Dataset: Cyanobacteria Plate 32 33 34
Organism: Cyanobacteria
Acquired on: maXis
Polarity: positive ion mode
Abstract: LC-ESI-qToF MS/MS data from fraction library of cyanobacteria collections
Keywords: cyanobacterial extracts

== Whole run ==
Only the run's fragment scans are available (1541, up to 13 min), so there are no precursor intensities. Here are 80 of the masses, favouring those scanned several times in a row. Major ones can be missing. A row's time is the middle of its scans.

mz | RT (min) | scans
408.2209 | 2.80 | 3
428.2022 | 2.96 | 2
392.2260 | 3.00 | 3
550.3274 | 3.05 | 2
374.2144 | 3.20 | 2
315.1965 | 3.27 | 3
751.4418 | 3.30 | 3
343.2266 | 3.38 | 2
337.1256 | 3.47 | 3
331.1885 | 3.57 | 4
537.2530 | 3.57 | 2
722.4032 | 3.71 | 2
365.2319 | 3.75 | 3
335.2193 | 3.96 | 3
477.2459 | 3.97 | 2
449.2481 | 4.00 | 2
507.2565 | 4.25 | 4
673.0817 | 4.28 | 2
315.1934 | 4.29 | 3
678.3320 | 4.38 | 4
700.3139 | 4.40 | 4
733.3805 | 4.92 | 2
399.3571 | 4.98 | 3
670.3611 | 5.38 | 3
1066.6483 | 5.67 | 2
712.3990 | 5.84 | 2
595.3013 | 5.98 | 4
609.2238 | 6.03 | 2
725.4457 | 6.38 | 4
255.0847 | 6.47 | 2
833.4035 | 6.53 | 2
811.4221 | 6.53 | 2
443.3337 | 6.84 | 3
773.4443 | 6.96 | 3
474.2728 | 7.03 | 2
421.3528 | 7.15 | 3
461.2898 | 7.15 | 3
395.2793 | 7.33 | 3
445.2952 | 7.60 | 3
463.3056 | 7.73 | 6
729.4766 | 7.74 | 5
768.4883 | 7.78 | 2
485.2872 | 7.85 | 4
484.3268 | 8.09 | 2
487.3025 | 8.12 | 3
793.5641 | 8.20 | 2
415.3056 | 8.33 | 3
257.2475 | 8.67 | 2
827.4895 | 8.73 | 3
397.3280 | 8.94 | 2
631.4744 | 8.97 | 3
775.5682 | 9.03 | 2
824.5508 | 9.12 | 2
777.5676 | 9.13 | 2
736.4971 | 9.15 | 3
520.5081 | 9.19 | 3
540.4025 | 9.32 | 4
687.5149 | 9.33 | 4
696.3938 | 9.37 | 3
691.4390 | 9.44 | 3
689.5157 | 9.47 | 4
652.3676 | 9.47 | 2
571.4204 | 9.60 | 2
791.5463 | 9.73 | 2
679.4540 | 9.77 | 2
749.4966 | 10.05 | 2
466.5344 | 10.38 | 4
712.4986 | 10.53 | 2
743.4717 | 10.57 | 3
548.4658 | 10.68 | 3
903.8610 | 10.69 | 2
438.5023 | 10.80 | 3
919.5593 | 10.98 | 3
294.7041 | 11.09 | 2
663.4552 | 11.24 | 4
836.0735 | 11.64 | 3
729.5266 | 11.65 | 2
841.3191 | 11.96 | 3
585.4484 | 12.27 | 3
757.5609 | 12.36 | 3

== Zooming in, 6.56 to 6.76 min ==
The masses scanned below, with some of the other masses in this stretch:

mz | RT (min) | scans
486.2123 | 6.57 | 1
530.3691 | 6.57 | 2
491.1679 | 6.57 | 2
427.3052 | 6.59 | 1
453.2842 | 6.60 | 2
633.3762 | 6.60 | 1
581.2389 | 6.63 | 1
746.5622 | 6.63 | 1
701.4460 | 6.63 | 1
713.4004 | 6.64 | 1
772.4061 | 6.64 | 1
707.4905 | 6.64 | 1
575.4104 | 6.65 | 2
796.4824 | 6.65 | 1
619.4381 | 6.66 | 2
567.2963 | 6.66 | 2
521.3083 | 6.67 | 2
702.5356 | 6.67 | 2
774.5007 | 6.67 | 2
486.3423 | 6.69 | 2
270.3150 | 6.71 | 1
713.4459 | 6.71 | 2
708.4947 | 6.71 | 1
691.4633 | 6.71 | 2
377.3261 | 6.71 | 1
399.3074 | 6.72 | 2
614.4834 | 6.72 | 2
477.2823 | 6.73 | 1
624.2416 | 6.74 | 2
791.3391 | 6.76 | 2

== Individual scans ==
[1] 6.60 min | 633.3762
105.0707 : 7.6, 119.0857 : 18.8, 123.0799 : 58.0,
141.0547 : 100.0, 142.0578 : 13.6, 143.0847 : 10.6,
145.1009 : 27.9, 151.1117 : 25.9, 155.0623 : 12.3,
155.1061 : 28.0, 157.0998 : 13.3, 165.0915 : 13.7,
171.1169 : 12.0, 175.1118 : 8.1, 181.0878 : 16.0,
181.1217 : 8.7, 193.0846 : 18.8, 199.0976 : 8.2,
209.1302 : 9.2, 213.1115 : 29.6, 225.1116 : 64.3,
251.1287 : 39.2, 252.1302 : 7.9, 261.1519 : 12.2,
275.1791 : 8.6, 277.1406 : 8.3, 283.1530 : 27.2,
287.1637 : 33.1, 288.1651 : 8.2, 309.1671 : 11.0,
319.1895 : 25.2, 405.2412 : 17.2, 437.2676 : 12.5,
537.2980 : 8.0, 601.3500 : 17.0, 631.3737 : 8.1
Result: Neutral losses: CH4O to 601.3500. By mass alone: 171.1169 C13H15+, 145.1009 C11H13+, 119.0857 C9H11+, 105.0707 C8H9+.

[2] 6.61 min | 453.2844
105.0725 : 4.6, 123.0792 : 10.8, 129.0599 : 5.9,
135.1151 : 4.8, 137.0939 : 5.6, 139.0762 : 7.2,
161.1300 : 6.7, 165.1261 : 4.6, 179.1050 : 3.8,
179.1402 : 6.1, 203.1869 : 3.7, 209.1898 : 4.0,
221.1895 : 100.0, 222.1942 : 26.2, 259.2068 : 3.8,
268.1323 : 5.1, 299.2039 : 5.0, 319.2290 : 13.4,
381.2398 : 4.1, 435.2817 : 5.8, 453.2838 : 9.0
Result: Ion formula probably C25H41O7+. A better scan would help confirm this. Confidence 0.76.
Assigned peaks: 453.2838 = precursor | 381.2398 = C25H33O3+ | 221.1895 = C15H25O+ | 209.1898 = C14H25O+ | 139.0762 = C8H11O2+

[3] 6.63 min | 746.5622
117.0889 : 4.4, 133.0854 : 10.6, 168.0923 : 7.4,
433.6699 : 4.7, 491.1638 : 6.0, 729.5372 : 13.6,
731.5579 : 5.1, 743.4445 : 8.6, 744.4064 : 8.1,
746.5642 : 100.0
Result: Ion formula probably C37H80NO13+.

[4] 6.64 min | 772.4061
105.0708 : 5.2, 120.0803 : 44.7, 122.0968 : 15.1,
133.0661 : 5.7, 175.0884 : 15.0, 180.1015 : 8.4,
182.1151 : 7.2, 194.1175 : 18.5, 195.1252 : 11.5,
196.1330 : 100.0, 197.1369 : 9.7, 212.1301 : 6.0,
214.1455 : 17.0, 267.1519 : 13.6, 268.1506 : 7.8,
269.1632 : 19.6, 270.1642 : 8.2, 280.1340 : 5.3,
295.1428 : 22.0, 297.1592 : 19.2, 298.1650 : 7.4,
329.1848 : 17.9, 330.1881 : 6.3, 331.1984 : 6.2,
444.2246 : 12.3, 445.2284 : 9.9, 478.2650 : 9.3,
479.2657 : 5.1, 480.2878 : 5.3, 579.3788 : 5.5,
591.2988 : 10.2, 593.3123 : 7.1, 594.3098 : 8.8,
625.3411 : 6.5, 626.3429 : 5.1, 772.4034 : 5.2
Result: By mass alone: 122.0968 C8H12N+, 120.0803 C8H10N+, 105.0708 C8H9+. Possible markers: 120.0803 (phenylalanine immonium).

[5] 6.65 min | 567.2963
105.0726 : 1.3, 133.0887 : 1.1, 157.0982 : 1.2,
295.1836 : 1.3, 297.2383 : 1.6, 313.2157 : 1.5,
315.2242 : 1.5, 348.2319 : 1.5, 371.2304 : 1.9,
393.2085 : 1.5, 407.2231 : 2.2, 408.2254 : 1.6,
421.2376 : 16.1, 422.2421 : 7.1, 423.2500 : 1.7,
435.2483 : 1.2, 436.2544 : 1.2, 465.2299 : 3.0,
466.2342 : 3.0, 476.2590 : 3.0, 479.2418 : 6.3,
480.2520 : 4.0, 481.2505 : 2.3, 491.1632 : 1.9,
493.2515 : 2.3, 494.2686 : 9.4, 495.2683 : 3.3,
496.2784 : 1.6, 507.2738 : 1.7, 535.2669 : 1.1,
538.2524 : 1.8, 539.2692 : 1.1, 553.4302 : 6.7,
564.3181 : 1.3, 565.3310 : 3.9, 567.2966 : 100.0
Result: Likely formula C34H38N4O4 ([M+H]+, ion C34H39N4O4+). Confidence 0.83.
Assigned peaks: 567.2966 = precursor | 535.2669 = C33H35N4O3+ | 507.2738 = C32H35N4O2+ | 494.2686 = C33H36NO3+ | 493.2515 = C32H33N2O3+ | 480.2520 = C32H34NO3+ | 479.2418 = C30H31N4O2+ | 476.2590 = C33H34NO2+ | 466.2342 = C31H32NO3+ | 465.2299 = C29H29N4O2+ | 423.2500 = C27H35O4+ | 408.2254 = C24H30N3O3+ | 371.2304 = C22H31N2O3+ | 348.2319 = C24H30NO+ | 313.2157 = C21H29O2+

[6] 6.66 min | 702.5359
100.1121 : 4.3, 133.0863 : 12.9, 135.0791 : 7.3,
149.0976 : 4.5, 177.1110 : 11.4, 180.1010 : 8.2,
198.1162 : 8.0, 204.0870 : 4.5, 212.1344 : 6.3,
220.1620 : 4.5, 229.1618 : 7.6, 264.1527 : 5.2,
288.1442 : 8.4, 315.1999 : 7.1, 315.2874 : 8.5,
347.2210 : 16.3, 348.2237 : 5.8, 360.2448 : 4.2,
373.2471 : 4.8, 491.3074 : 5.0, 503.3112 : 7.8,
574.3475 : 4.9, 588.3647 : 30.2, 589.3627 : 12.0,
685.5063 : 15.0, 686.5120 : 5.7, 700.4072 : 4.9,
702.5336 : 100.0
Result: Ion formula probably C35H76NO12+.

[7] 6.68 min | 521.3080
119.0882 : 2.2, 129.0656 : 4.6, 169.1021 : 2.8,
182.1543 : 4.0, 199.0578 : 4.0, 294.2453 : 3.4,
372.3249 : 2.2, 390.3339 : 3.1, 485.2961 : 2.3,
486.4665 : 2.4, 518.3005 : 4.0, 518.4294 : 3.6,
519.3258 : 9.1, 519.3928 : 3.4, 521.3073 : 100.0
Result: By mass alone: 169.1021 C13H13+, 129.0656 C5H9N2O2+.

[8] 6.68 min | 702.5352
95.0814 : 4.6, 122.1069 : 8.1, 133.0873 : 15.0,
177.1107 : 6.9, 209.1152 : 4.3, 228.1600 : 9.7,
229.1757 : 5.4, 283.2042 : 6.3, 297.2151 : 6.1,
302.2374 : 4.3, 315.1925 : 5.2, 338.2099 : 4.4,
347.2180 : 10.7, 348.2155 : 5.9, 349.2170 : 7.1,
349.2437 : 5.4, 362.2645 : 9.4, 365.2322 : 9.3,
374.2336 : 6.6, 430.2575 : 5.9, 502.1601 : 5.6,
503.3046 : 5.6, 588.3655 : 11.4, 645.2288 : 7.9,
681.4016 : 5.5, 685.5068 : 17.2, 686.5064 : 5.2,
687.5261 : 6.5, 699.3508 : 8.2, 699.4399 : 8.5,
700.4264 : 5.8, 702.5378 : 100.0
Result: Ion formula probably C35H76NO12+. A better scan would help confirm this.

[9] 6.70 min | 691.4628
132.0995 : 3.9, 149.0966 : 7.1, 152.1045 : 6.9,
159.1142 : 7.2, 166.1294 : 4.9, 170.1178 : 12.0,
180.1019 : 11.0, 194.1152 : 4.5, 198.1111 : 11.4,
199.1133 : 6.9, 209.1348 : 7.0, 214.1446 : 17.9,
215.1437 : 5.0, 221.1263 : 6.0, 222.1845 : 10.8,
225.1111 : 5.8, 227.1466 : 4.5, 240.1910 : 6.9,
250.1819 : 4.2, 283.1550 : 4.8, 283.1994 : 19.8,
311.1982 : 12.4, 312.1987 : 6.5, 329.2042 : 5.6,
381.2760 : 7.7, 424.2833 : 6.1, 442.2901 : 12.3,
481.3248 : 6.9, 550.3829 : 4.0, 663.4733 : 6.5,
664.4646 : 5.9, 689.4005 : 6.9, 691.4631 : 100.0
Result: Ion formula probably C37H63N4O8+. Confidence 0.50.
Assigned peaks: 691.4631 = precursor | 663.4733 = C36H63N4O7+ | 550.3829 = C30H52N3O6+ | 442.2901 = C22H40N3O6+ | 329.2042 = C11H29N4O7+ | 311.1982 = C16H27N2O4+ | 225.1111 = C12H17O4+ | 222.1845 = C14H24NO+ | 215.1437 = C15H19O+ | 214.1446 = C11H20NO3+ | 180.1019 = C10H14NO2+ | 170.1178 = C9H16NO2+ | 152.1045 = C7H12N4+• | 149.0966 = C10H13O+
Chance of each structure for C37H62N4O8 [M+H]+: Veraguamide G, C=CCCCC1OC(=O)C(C(C)C)N(C)C(=O)C2CCCN2C(=O)C(C(C)CC)OC(=O)C(C(C)C)N(C)C(=O)C(C(C)C)N=C(O)C1C, p=0.14 | none of these, p=0.86

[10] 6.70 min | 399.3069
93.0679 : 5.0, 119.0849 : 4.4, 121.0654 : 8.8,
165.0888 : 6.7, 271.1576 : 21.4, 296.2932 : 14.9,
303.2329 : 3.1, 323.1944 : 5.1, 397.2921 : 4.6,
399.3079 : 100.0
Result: The ion is C21H44NaO5+. This ion alone may not settle the call.

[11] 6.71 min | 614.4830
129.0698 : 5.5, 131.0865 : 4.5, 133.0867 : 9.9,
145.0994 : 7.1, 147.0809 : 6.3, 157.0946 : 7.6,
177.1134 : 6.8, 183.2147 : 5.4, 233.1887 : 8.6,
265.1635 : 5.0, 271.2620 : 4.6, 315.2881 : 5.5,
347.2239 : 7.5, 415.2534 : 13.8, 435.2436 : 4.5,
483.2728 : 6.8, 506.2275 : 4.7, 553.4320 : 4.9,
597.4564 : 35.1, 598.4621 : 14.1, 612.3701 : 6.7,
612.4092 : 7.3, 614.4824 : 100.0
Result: Likely formula C31H64O10 ([M+NH4]+, ion C31H68NO10+). A better scan would help confirm this. Confidence 0.90.
Assigned peaks: 614.4824 = precursor | 597.4564 = C31H65O10+ | 553.4320 = C29H61O9+ | 415.2534 = C18H39O10+ | 315.2881 = C19H39O3+ | 271.2620 = C17H35O2+ | 265.1635 = C12H25O6+ | 233.1887 = C16H25O+ | 147.0809 = C10H11O+ | 133.0867 = C6H13O3+ | 131.0865 = C10H11+ | 129.0698 = C10H9+

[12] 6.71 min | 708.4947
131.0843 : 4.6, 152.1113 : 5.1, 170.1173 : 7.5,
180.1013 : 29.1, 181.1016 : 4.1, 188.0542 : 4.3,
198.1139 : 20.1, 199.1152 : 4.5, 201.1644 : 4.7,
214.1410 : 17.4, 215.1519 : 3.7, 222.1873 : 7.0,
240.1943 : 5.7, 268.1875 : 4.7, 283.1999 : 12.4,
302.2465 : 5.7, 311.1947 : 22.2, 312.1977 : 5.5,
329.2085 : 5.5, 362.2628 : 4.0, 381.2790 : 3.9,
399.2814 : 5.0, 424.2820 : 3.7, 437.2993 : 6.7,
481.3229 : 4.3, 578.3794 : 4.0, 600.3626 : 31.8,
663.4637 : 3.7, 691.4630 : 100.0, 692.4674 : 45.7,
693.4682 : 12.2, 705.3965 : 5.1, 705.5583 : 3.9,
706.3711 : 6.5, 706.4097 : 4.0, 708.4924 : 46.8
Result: Likely formula C37H62N4O8 ([M+NH4]+, ion C37H66N5O8+). This ion alone may not settle the call. Confidence 0.79.
Assigned peaks: 708.4924 = precursor | 691.4630 = C37H63N4O8+ | 578.3794 = C31H52N3O7+ | 481.3229 = C21H45N4O8+ | 399.2814 = C16H39N4O7+ | 362.2628 = C17H36N3O5+ | 329.2085 = C16H29N2O5+ | 302.2465 = C20H32NO+ | 268.1875 = C10H26N3O5+ | 201.1644 = C15H21+ | 198.1139 = C13H14N2+• | 181.1016 = C14H13+ | 180.1013 = C10H14NO2+ | 170.1173 = C9H16NO2+

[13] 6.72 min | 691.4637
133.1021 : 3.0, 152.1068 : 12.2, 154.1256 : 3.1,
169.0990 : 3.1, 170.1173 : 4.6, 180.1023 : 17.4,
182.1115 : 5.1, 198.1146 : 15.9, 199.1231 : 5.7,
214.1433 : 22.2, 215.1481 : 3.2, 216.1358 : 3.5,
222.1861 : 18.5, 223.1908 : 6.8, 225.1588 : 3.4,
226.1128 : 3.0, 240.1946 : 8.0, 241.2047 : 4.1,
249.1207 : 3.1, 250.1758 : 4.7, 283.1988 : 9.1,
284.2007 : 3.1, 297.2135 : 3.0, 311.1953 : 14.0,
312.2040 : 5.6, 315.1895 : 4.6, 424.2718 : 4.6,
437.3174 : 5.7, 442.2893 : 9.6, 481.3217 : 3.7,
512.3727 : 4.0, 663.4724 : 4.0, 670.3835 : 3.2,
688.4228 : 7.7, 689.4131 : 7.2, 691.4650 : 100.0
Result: Comes out with scan 12, and the two masses fit one molecule, C37H62N4O8, as [M+NH4]+ there and [M+H]+ here. That would make the ion C37H63N4O8+.
Assigned peaks: 691.4650 = precursor | 663.4724 = C36H63N4O7+ | 512.3727 = C32H50NO4+ | 481.3217 = C21H45N4O8+ | 442.2893 = C22H40N3O6+ | 437.3174 = C28H41N2O2+ | 315.1895 = C15H27N2O5+ | 312.2040 = C16H28N2O4+• | 311.1953 = C16H27N2O4+ | 297.2135 = C11H29N4O5+ | 283.1988 = C10H27N4O5+ | 250.1758 = C10H24N3O4+ | 240.1946 = C14H26NO2+ | 225.1588 = C12H21N2O2+ | 222.1861 = C14H24NO+ | 214.1433 = C11H20NO3+ | 199.1231 = C13H15N2+ | 198.1146 = C13H14N2+• | 180.1023 = C10H14NO2+ | 170.1173 = C9H16NO2+ | 152.1068 = C9H14NO+ | 133.1021 = C10H13+

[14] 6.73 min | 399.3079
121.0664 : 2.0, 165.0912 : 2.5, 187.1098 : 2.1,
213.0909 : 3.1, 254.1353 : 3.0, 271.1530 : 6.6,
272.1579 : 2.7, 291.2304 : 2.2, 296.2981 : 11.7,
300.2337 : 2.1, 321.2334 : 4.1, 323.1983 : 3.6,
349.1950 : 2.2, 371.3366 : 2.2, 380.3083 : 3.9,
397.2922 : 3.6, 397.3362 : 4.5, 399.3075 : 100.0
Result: The ion is C21H44NaO5+. This ion alone may not settle the call.

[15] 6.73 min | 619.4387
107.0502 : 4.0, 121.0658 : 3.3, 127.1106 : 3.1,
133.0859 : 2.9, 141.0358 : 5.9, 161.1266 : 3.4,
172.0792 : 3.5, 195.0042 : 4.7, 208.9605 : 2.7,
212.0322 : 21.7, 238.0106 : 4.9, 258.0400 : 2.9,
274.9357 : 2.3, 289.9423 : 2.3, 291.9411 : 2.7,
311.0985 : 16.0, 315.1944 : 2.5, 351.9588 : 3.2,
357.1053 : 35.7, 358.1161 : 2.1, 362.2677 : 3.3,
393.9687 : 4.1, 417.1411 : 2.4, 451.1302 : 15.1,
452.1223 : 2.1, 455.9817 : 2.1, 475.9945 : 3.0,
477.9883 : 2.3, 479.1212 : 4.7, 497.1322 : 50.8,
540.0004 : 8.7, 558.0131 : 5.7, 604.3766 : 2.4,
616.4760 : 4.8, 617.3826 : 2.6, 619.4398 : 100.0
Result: Comes out with scan 11, and the two masses fit one molecule, C31H64O10, as [M+NH4]+ there and [M+Na]+ here. That would make the ion C31H64NaO10+.

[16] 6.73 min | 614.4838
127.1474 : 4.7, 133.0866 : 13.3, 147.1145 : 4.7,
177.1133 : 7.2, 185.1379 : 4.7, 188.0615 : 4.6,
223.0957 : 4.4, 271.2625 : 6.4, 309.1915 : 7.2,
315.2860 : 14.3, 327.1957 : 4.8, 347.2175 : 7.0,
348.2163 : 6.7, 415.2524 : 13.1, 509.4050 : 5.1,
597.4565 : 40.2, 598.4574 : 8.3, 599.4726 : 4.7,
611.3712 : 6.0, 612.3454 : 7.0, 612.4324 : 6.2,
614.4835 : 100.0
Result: Likely formula C31H64O10 ([M+NH4]+, ion C31H68NO10+). A better scan would help confirm this. Confidence 0.91.
Assigned peaks: 614.4835 = precursor | 597.4565 = C31H65O10+ | 509.4050 = C27H57O8+ | 415.2524 = C18H39O10+ | 309.1915 = C14H29O7+ | 271.2625 = C17H35O2+ | 223.0957 = C12H15O4+ | 133.0866 = C6H13O3+ | 127.1474 = C9H19+

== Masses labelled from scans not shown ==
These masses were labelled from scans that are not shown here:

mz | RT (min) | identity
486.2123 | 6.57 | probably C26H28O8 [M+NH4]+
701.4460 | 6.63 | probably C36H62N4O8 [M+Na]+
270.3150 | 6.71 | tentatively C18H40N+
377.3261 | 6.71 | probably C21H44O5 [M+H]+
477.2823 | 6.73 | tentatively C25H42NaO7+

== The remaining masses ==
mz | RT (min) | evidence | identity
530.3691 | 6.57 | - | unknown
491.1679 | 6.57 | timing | probably [M+Na]+ of the molecule that gives 486.2123 (C26H28O8)
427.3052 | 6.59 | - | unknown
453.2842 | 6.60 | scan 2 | tentatively C25H41O7+
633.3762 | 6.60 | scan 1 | unknown
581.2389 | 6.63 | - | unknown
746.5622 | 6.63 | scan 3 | tentatively C37H80NO13+
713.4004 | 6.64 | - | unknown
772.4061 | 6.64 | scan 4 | unknown
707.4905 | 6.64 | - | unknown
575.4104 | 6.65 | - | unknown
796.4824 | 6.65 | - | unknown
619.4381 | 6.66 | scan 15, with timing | probably [M+Na]+ of the molecule that gives 614.4834 (C31H64O10)
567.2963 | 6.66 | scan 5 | probably C34H38N4O4 [M+H]+
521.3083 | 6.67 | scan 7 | unknown
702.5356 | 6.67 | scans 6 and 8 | tentatively C35H76NO12+
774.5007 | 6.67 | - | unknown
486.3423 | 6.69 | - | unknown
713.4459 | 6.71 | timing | probably [M+Na]+ of the molecule that gives 691.4633 (C37H62N4O8)
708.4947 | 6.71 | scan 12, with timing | probably [M+NH4]+ of the molecule that gives 691.4633 (C37H62N4O8)
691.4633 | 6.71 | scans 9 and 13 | probably C37H62N4O8 [M+H]+
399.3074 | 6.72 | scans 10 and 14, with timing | probably [M+Na]+ of the molecule that gives 377.3261 (C21H44O5)
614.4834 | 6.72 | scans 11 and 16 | probably C31H64O10 [M+NH4]+
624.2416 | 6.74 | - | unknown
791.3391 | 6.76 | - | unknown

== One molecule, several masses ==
- At 6.57 min, 2 masses probably come from one molecule, C26H28O8: 486.2123 [M+NH4]+ and 491.1679 [M+Na]+.
- At 6.71 min, 3 masses probably come from one molecule, C37H62N4O8: 691.4633 [M+H]+, 713.4459 [M+Na]+ and 708.4947 [M+NH4]+.
- At 6.71 min, 2 masses probably come from one molecule, C21H44O5: 377.3261 [M+H]+ and 399.3074 [M+Na]+.
- At 6.72 min, 2 masses probably come from one molecule, C31H64O10: 614.4834 [M+NH4]+ and 619.4381 [M+Na]+.